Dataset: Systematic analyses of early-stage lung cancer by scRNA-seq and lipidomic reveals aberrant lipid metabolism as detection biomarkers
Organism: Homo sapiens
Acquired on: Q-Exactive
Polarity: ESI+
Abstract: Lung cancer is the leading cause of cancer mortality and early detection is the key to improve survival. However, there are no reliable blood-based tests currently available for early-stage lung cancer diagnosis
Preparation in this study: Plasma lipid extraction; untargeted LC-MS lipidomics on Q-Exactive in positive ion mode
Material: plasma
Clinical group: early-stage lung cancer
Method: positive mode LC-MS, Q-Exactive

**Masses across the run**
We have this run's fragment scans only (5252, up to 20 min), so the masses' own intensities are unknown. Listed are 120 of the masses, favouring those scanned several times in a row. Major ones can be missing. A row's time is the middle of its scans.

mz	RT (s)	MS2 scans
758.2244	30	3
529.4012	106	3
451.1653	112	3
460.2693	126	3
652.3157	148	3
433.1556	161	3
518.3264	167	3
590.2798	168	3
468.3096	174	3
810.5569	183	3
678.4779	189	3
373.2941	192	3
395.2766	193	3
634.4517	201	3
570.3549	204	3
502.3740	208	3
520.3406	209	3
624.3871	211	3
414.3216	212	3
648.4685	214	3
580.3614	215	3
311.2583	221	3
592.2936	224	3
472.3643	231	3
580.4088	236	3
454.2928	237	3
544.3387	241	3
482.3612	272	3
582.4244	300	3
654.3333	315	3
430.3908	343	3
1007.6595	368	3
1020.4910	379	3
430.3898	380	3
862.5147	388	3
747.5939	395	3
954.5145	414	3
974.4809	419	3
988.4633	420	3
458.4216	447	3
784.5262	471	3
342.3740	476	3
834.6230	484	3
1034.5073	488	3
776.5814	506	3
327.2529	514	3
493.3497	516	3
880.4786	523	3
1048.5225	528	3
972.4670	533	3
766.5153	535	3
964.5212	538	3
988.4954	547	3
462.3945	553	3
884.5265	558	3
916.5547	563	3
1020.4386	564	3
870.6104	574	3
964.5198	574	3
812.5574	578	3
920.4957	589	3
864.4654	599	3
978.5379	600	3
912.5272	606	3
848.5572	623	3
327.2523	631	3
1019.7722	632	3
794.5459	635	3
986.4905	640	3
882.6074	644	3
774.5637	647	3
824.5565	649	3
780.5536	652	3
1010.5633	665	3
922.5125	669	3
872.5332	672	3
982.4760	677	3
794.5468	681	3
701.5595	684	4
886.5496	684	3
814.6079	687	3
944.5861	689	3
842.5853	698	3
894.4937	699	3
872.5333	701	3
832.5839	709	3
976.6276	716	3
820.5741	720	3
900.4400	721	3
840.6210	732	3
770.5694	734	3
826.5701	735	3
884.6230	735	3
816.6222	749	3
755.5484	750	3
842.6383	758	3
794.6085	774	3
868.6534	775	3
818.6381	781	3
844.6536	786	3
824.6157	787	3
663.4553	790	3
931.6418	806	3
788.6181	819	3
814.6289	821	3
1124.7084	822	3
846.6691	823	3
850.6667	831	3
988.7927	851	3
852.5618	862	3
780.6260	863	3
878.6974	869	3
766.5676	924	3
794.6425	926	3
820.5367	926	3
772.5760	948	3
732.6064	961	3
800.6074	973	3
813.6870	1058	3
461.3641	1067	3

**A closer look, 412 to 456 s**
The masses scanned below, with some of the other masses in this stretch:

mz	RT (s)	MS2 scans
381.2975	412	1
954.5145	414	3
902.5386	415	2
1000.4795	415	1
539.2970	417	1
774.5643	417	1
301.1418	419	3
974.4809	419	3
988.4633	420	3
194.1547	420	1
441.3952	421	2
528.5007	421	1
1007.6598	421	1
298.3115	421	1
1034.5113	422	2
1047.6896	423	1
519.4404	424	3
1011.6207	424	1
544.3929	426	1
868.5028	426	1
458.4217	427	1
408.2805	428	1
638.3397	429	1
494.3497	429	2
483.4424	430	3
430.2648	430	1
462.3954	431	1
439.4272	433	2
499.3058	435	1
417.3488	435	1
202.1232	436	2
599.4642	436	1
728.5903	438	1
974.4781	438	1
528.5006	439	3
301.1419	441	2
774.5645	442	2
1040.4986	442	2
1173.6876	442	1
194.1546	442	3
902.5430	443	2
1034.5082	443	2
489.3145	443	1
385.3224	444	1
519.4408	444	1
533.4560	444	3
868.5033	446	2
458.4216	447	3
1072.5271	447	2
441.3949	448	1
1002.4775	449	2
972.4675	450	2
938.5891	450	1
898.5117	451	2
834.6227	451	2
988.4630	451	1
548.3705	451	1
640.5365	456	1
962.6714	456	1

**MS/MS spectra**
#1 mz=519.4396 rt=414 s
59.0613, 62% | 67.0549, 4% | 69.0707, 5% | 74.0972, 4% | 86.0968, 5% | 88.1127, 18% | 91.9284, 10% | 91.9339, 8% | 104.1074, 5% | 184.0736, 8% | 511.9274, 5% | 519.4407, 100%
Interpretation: Best ion formula, uncertain: C31H60NaO4+. Another ion of the same compound would help confirm this.

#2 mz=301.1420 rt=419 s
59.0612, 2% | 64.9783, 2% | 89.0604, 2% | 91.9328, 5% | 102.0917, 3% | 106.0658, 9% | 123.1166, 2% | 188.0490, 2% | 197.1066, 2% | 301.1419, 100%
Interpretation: By mass alone: 106.0658 C7H8N+, 89.0604 C4H9O2+, 59.0612 C2H7N2+. Often a marker: 89.0604 (polyethylene glycol unit); isomers are possible. No confident formula. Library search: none.

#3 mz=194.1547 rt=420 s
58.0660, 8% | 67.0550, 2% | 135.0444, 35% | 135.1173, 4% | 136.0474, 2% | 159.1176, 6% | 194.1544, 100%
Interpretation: Likely formula C12H19NO ([M+H]+, ion C12H20NO+).

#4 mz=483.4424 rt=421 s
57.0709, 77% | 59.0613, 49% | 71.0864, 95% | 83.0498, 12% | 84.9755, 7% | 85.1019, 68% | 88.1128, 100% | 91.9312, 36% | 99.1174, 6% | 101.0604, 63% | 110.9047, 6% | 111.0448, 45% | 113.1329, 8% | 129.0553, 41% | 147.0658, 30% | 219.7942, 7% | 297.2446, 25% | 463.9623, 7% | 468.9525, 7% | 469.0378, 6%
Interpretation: Likely formula C30H58O4 ([M+H]+, ion C30H59O4+). Class: Fatty Acyls.
Possible structures for C30H58O4 [M+H]+ (probability): bis(10-methylundecyl) hexanedioate, CC(C)CCCCCCCCCOC(=O)CCCCC(=O)OCCCCCCCCCC(C)C: 24% | didodecyl hexanedioate, CCCCCCCCCCCCOC(=O)CCCCC(=O)OCCCCCCCCCCCC: 9% | bis(2-ethyldecyl) hexanedioate, CCCCCCCCC(CC)COC(=O)CCCCC(=O)OCC(CC)CCCCCCCC: 5% | bis(2-butyloctyl) hexanedioate, CCCCCCC(CCCC)COC(=O)CCCCC(=O)OCC(CCCC)CCCCCC: 4% | none of these: 58%
Annotated peaks: m/z 57.0709 C4H9+ | m/z 71.0864 C5H11+ | m/z 83.0498 C5H7O+ | m/z 85.1019 C6H13+ | m/z 99.1174 C7H15+ | m/z 101.0604 C5H9O2+ | m/z 111.0448 C6H7O2+ | m/z 113.1329 C8H17+ | m/z 129.0553 C6H9O3+ | m/z 147.0658 C6H11O4+ | m/z 297.2446 C18H33O3+ (loss of C12H26O)

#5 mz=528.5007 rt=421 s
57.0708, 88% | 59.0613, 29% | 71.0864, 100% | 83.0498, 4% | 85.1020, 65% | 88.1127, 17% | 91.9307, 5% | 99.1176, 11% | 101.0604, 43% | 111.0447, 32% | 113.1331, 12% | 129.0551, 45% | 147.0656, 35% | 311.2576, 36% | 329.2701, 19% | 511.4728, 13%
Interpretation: Likely formula C32H62O4 ([M+NH4]+, ion C32H66NO4+). Class: Fatty Acyls.
Possible structures for C32H62O4 [M+NH4]+ (probability): bis(11-methyldodecyl) hexanedioate, CC(C)CCCCCCCCCCOC(=O)CCCCC(=O)OCCCCCCCCCCC(C)C: 16% | ditridecyl hexanedioate, CCCCCCCCCCCCCOC(=O)CCCCC(=O)OCCCCCCCCCCCCC: 12% | none of these: 72%
Annotated peaks: m/z 57.0708 C4H9+ | m/z 71.0864 C5H11+ | m/z 83.0498 C5H7O+ | m/z 85.1020 C6H13+ | m/z 99.1176 C7H15+ | m/z 101.0604 C5H9O2+ | m/z 111.0447 C6H7O2+ | m/z 113.1331 C8H17+ | m/z 129.0551 C6H9O3+ | m/z 147.0656 C6H11O4+ | m/z 329.2701 C19H37O4+ (loss of C13H29N) | m/z 511.4728 C32H63O4+ (loss of NH3)

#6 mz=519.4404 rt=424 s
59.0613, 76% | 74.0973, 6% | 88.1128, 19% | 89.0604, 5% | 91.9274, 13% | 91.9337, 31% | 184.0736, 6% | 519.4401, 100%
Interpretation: Best ion formula, uncertain: C31H60NaO4+. Another ion of the same compound would help confirm this. Some main peaks are unassigned, so the spectrum may be mixed.

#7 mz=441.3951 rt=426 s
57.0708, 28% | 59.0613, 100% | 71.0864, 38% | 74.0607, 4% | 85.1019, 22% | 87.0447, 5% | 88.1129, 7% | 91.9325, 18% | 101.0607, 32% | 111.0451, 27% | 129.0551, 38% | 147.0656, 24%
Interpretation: Likely formula C27H52O4 ([M+H]+, ion C27H53O4+). Class: Fatty Acyls.
Possible structures for C27H52O4 [M+H]+ (probability): CCCCCCCCCCCCCOC(=O)CCCCC(=O)OCCCCCCCC (in silico): 14% | none of these: 86%
Annotated peaks: m/z 57.0708 C4H9+ | m/z 71.0864 C5H11+ | m/z 85.1019 C6H13+ | m/z 87.0447 C4H7O2+ | m/z 101.0607 C5H9O2+ | m/z 111.0451 C6H7O2+ | m/z 129.0551 C6H9O3+ | m/z 147.0656 C6H11O4+

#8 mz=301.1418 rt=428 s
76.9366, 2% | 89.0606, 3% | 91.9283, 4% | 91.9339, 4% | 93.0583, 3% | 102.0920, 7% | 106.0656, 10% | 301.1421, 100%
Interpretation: By mass alone: 106.0656 C7H8N+, 89.0606 C4H9O2+. Often a marker: 89.0606 (polyethylene glycol unit); isomers are possible. No confident formula. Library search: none.

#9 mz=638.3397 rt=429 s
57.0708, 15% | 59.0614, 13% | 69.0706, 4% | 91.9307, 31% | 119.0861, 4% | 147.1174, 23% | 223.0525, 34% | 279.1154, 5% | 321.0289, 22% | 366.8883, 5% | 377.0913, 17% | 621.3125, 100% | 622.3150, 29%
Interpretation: Likely formula C33H50O7P2 ([M+NH4]+, ion C33H54NO7P2+). This scan alone may not settle the call.
Possible structures for C33H50O7P2 [M+NH4]+ (probability): CC(C)(C)c1ccc(OP2OCC3(CO2)COP(=O)(Oc2ccc(C(C)(C)C)cc2C(C)(C)C)OC3)c(C(C)(C)C)c1: 44% | none of these: 56%
Annotated peaks: m/z 57.0708 C4H9+ | m/z 69.0706 C5H9+ | m/z 119.0861 C9H11+ | m/z 147.1174 C11H15+ | m/z 223.0525 C11H12O3P+ | m/z 377.0913 C15H23O7P2+ | m/z 621.3125 C33H51O7P2+ (loss of NH3)

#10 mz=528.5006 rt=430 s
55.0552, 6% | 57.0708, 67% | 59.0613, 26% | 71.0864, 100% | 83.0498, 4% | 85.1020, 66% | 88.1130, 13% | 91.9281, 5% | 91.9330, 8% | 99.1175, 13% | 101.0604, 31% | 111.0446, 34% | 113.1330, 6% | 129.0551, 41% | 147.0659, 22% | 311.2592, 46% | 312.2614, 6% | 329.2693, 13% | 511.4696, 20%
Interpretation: Likely formula C32H62O4 ([M+NH4]+, ion C32H66NO4+). Class: Fatty Acyls.
Possible structures for C32H62O4 [M+NH4]+ (probability): bis(11-methyldodecyl) hexanedioate, CC(C)CCCCCCCCCCOC(=O)CCCCC(=O)OCCCCCCCCCCC(C)C: 16% | ditridecyl hexanedioate, CCCCCCCCCCCCCOC(=O)CCCCC(=O)OCCCCCCCCCCCCC: 12% | none of these: 72%
Annotated peaks: m/z 55.0552 C4H7+ | m/z 57.0708 C4H9+ | m/z 71.0864 C5H11+ | m/z 83.0498 C5H7O+ | m/z 85.1020 C6H13+ | m/z 99.1175 C7H15+ | m/z 101.0604 C5H9O2+ | m/z 111.0446 C6H7O2+ | m/z 113.1330 C8H17+ | m/z 129.0551 C6H9O3+ | m/z 147.0659 C6H11O4+ | m/z 329.2693 C19H37O4+ (loss of C13H29N)

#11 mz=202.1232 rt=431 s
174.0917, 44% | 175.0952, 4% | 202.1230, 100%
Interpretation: Tentatively 6-ethoxy-2,4-dimethylquinoline, CCOc1ccc2nc(C)cc(C)c2c1 (C13H15NO, [M+H]+).
Possible structures for C13H15NO [M+H]+ (probability): 6-ethoxy-2,4-dimethylquinoline, CCOc1ccc2nc(C)cc(C)c2c1: 66% | none of these: 34%
Annotated peaks: m/z 174.0917 C11H12NO+ (loss of C2H4) | m/z 202.1230 C13H16NO+ (precursor)

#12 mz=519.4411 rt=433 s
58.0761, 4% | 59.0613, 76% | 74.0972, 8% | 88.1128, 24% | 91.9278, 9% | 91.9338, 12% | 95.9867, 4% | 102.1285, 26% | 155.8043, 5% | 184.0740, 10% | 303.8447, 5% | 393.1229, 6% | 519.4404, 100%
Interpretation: Composition C31H60NaO4+; not identified further. Another ion of the same compound would help confirm this. Some main peaks are unassigned, so the spectrum may be mixed.

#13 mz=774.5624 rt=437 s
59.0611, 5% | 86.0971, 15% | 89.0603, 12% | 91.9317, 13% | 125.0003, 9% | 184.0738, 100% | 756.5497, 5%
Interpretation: Likely the lipid PC 34:2;O (C42H80NO9P, [M+H]+).
Annotated peaks: m/z 86.0971 C5H12N+ | m/z 125.0003 C2H6O4P+

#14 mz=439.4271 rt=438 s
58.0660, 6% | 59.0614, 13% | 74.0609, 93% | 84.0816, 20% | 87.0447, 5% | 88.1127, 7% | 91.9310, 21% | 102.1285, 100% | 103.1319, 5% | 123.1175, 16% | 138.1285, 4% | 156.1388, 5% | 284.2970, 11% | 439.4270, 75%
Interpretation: Tentatively CCCCCCCCCCCCCCCCCC(=O)NC1CC(C)(C)N(O)C(C)(C)C1 or a related isomer (C27H54N2O2, [M+H]+).
Annotated peaks: m/z 58.0660 C3H8N+ | m/z 59.0614 C2H7N2+ | m/z 74.0609 C3H8NO+ | m/z 84.0816 C5H10N+ | m/z 87.0447 C4H7O2+ | m/z 88.1127 C5H14N+ | m/z 102.1285 C6H16N+ | m/z 123.1175 C9H15+ | m/z 138.1285 C9H16N+ | m/z 156.1388 C9H18NO+ | m/z 284.2970 C18H38NO+ (loss of C9H17NO) | m/z 439.4270 C27H55N2O2+ (precursor)

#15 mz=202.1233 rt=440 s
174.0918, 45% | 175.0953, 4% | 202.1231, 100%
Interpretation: Tentatively 6-ethoxy-2,4-dimethylquinoline, CCOc1ccc2nc(C)cc(C)c2c1 (C13H15NO, [M+H]+). Class: Quinolines and derivatives.
Possible structures for C13H15NO [M+H]+ (probability): 6-ethoxy-2,4-dimethylquinoline, CCOc1ccc2nc(C)cc(C)c2c1: 67% | none of these: 33%
Annotated peaks: m/z 174.0918 C11H12NO+ (loss of C2H4) | m/z 202.1231 C13H16NO+ (precursor)

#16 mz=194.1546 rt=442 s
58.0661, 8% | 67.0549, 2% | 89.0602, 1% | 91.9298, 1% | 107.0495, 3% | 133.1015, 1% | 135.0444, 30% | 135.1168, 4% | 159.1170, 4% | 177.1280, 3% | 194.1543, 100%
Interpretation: Likely formula C12H19NO ([M+H]+, ion C12H20NO+).

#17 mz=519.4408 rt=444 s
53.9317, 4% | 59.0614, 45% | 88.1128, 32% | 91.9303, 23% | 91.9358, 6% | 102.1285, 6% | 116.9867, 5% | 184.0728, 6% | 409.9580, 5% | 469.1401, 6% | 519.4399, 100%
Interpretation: Composition C31H60NaO4+; not identified further. Another ion of the same compound would help confirm this. Some main peaks are unassigned, so the spectrum may be mixed.

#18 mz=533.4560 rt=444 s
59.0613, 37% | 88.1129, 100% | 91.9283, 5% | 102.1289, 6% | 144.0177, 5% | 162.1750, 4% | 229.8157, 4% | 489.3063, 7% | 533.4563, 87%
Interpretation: Composition C32H62NaO4+; not identified further. Another ion of the same compound would help confirm this. Some main peaks are unassigned, so the spectrum may be mixed.

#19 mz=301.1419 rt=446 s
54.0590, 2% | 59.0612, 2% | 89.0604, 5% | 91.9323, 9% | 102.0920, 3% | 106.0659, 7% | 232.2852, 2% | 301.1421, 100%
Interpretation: By mass alone: 106.0659 C7H8N+, 89.0604 C4H9O2+, 59.0612 C2H7N2+. Often a marker: 89.0604 (polyethylene glycol unit); isomers are possible. No confident formula. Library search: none.

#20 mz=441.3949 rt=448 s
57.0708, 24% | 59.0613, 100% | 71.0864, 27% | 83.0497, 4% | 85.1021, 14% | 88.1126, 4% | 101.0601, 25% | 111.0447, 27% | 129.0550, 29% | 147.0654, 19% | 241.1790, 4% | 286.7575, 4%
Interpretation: Likely formula C27H52O4 ([M+H]+, ion C27H53O4+). Class: Fatty Acyls.
Possible structures for C27H52O4 [M+H]+ (probability): CCCCCCCCCCCCCOC(=O)CCCCC(=O)OCCCCCCCC (in silico): 14% | none of these: 86%
Annotated peaks: m/z 57.0708 C4H9+ | m/z 71.0864 C5H11+ | m/z 83.0497 C5H7O+ | m/z 85.1021 C6H13+ | m/z 101.0601 C5H9O2+ | m/z 111.0447 C6H7O2+ | m/z 129.0550 C6H9O3+ | m/z 147.0654 C6H11O4+

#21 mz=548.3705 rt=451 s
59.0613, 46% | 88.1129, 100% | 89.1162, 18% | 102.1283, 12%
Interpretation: By mass alone: 102.1283 C6H16N+, 88.1129 C5H14N+, 59.0613 C2H7N2+. No confident formula. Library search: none.

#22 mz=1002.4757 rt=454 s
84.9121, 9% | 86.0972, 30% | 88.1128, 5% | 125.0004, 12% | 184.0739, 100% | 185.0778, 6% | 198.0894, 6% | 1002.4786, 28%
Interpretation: By mass alone: 88.1128 C5H14N+, 86.0972 C5H12N+. No confident formula. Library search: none.

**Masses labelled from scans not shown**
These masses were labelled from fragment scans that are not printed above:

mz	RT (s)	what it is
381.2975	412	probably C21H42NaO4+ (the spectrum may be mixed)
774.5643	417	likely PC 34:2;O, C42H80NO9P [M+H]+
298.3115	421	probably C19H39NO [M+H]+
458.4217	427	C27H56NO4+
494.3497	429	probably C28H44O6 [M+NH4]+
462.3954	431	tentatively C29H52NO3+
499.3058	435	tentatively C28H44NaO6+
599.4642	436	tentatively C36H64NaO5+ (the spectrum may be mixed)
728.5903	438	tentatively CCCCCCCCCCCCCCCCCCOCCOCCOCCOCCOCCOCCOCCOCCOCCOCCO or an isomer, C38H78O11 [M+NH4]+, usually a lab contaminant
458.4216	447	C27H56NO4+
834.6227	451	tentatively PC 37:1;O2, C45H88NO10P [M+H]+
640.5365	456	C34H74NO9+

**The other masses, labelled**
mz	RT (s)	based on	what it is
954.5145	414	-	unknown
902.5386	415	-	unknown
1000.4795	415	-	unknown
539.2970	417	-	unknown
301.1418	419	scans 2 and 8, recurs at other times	unknown (perhaps background, or a peak's tail)
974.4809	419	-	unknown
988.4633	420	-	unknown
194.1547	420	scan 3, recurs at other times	probably C12H19NO [M+H]+ (perhaps background, or a peak's tail)
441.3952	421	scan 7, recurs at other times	probably C27H52O4 [M+H]+ (perhaps background, or a peak's tail)
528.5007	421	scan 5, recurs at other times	probably C32H62O4 [M+NH4]+ (perhaps background, or a peak's tail)
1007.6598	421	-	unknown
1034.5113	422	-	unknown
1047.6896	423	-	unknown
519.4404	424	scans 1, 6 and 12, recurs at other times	tentatively C31H60NaO4+ (perhaps background, or a peak's tail)
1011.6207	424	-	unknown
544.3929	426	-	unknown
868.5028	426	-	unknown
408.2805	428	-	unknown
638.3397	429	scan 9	probably C33H50O7P2 [M+NH4]+
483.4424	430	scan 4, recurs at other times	probably C30H58O4 [M+H]+ (perhaps background, or a peak's tail)
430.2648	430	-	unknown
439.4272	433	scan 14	tentatively CCCCCCCCCCCCCCCCCC(=O)NC1CC(C)(C)N(O)C(C)(C)C1 or an isomer, C27H54N2O2 [M+H]+, usually a lab contaminant
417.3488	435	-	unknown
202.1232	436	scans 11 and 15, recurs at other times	tentatively 6-ethoxy-2,4-dimethylquinoline, C13H15NO [M+H]+ (perhaps background, or a peak's tail)
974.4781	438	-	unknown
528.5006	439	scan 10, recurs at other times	probably C32H62O4 [M+NH4]+ (perhaps background, or a peak's tail)
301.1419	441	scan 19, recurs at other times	unknown (perhaps background, or a peak's tail)
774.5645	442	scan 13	likely PC 34:2;O, C42H80NO9P [M+H]+
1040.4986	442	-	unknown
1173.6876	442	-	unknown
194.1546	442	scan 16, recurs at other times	probably C12H19NO [M+H]+ (perhaps background, or a peak's tail)
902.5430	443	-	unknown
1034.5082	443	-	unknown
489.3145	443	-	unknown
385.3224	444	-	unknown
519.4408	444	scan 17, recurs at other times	probably C31H60NaO4+ (the spectrum may be mixed) (perhaps background, or a peak's tail)
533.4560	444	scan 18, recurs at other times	probably C32H62NaO4+ (the spectrum may be mixed) (perhaps background, or a peak's tail)
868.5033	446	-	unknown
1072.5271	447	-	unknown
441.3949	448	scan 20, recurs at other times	probably C27H52O4 [M+H]+ (perhaps background, or a peak's tail)
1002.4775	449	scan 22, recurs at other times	unknown (perhaps background, or a peak's tail)
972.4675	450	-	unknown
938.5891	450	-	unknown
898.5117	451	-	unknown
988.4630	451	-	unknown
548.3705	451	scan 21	unknown
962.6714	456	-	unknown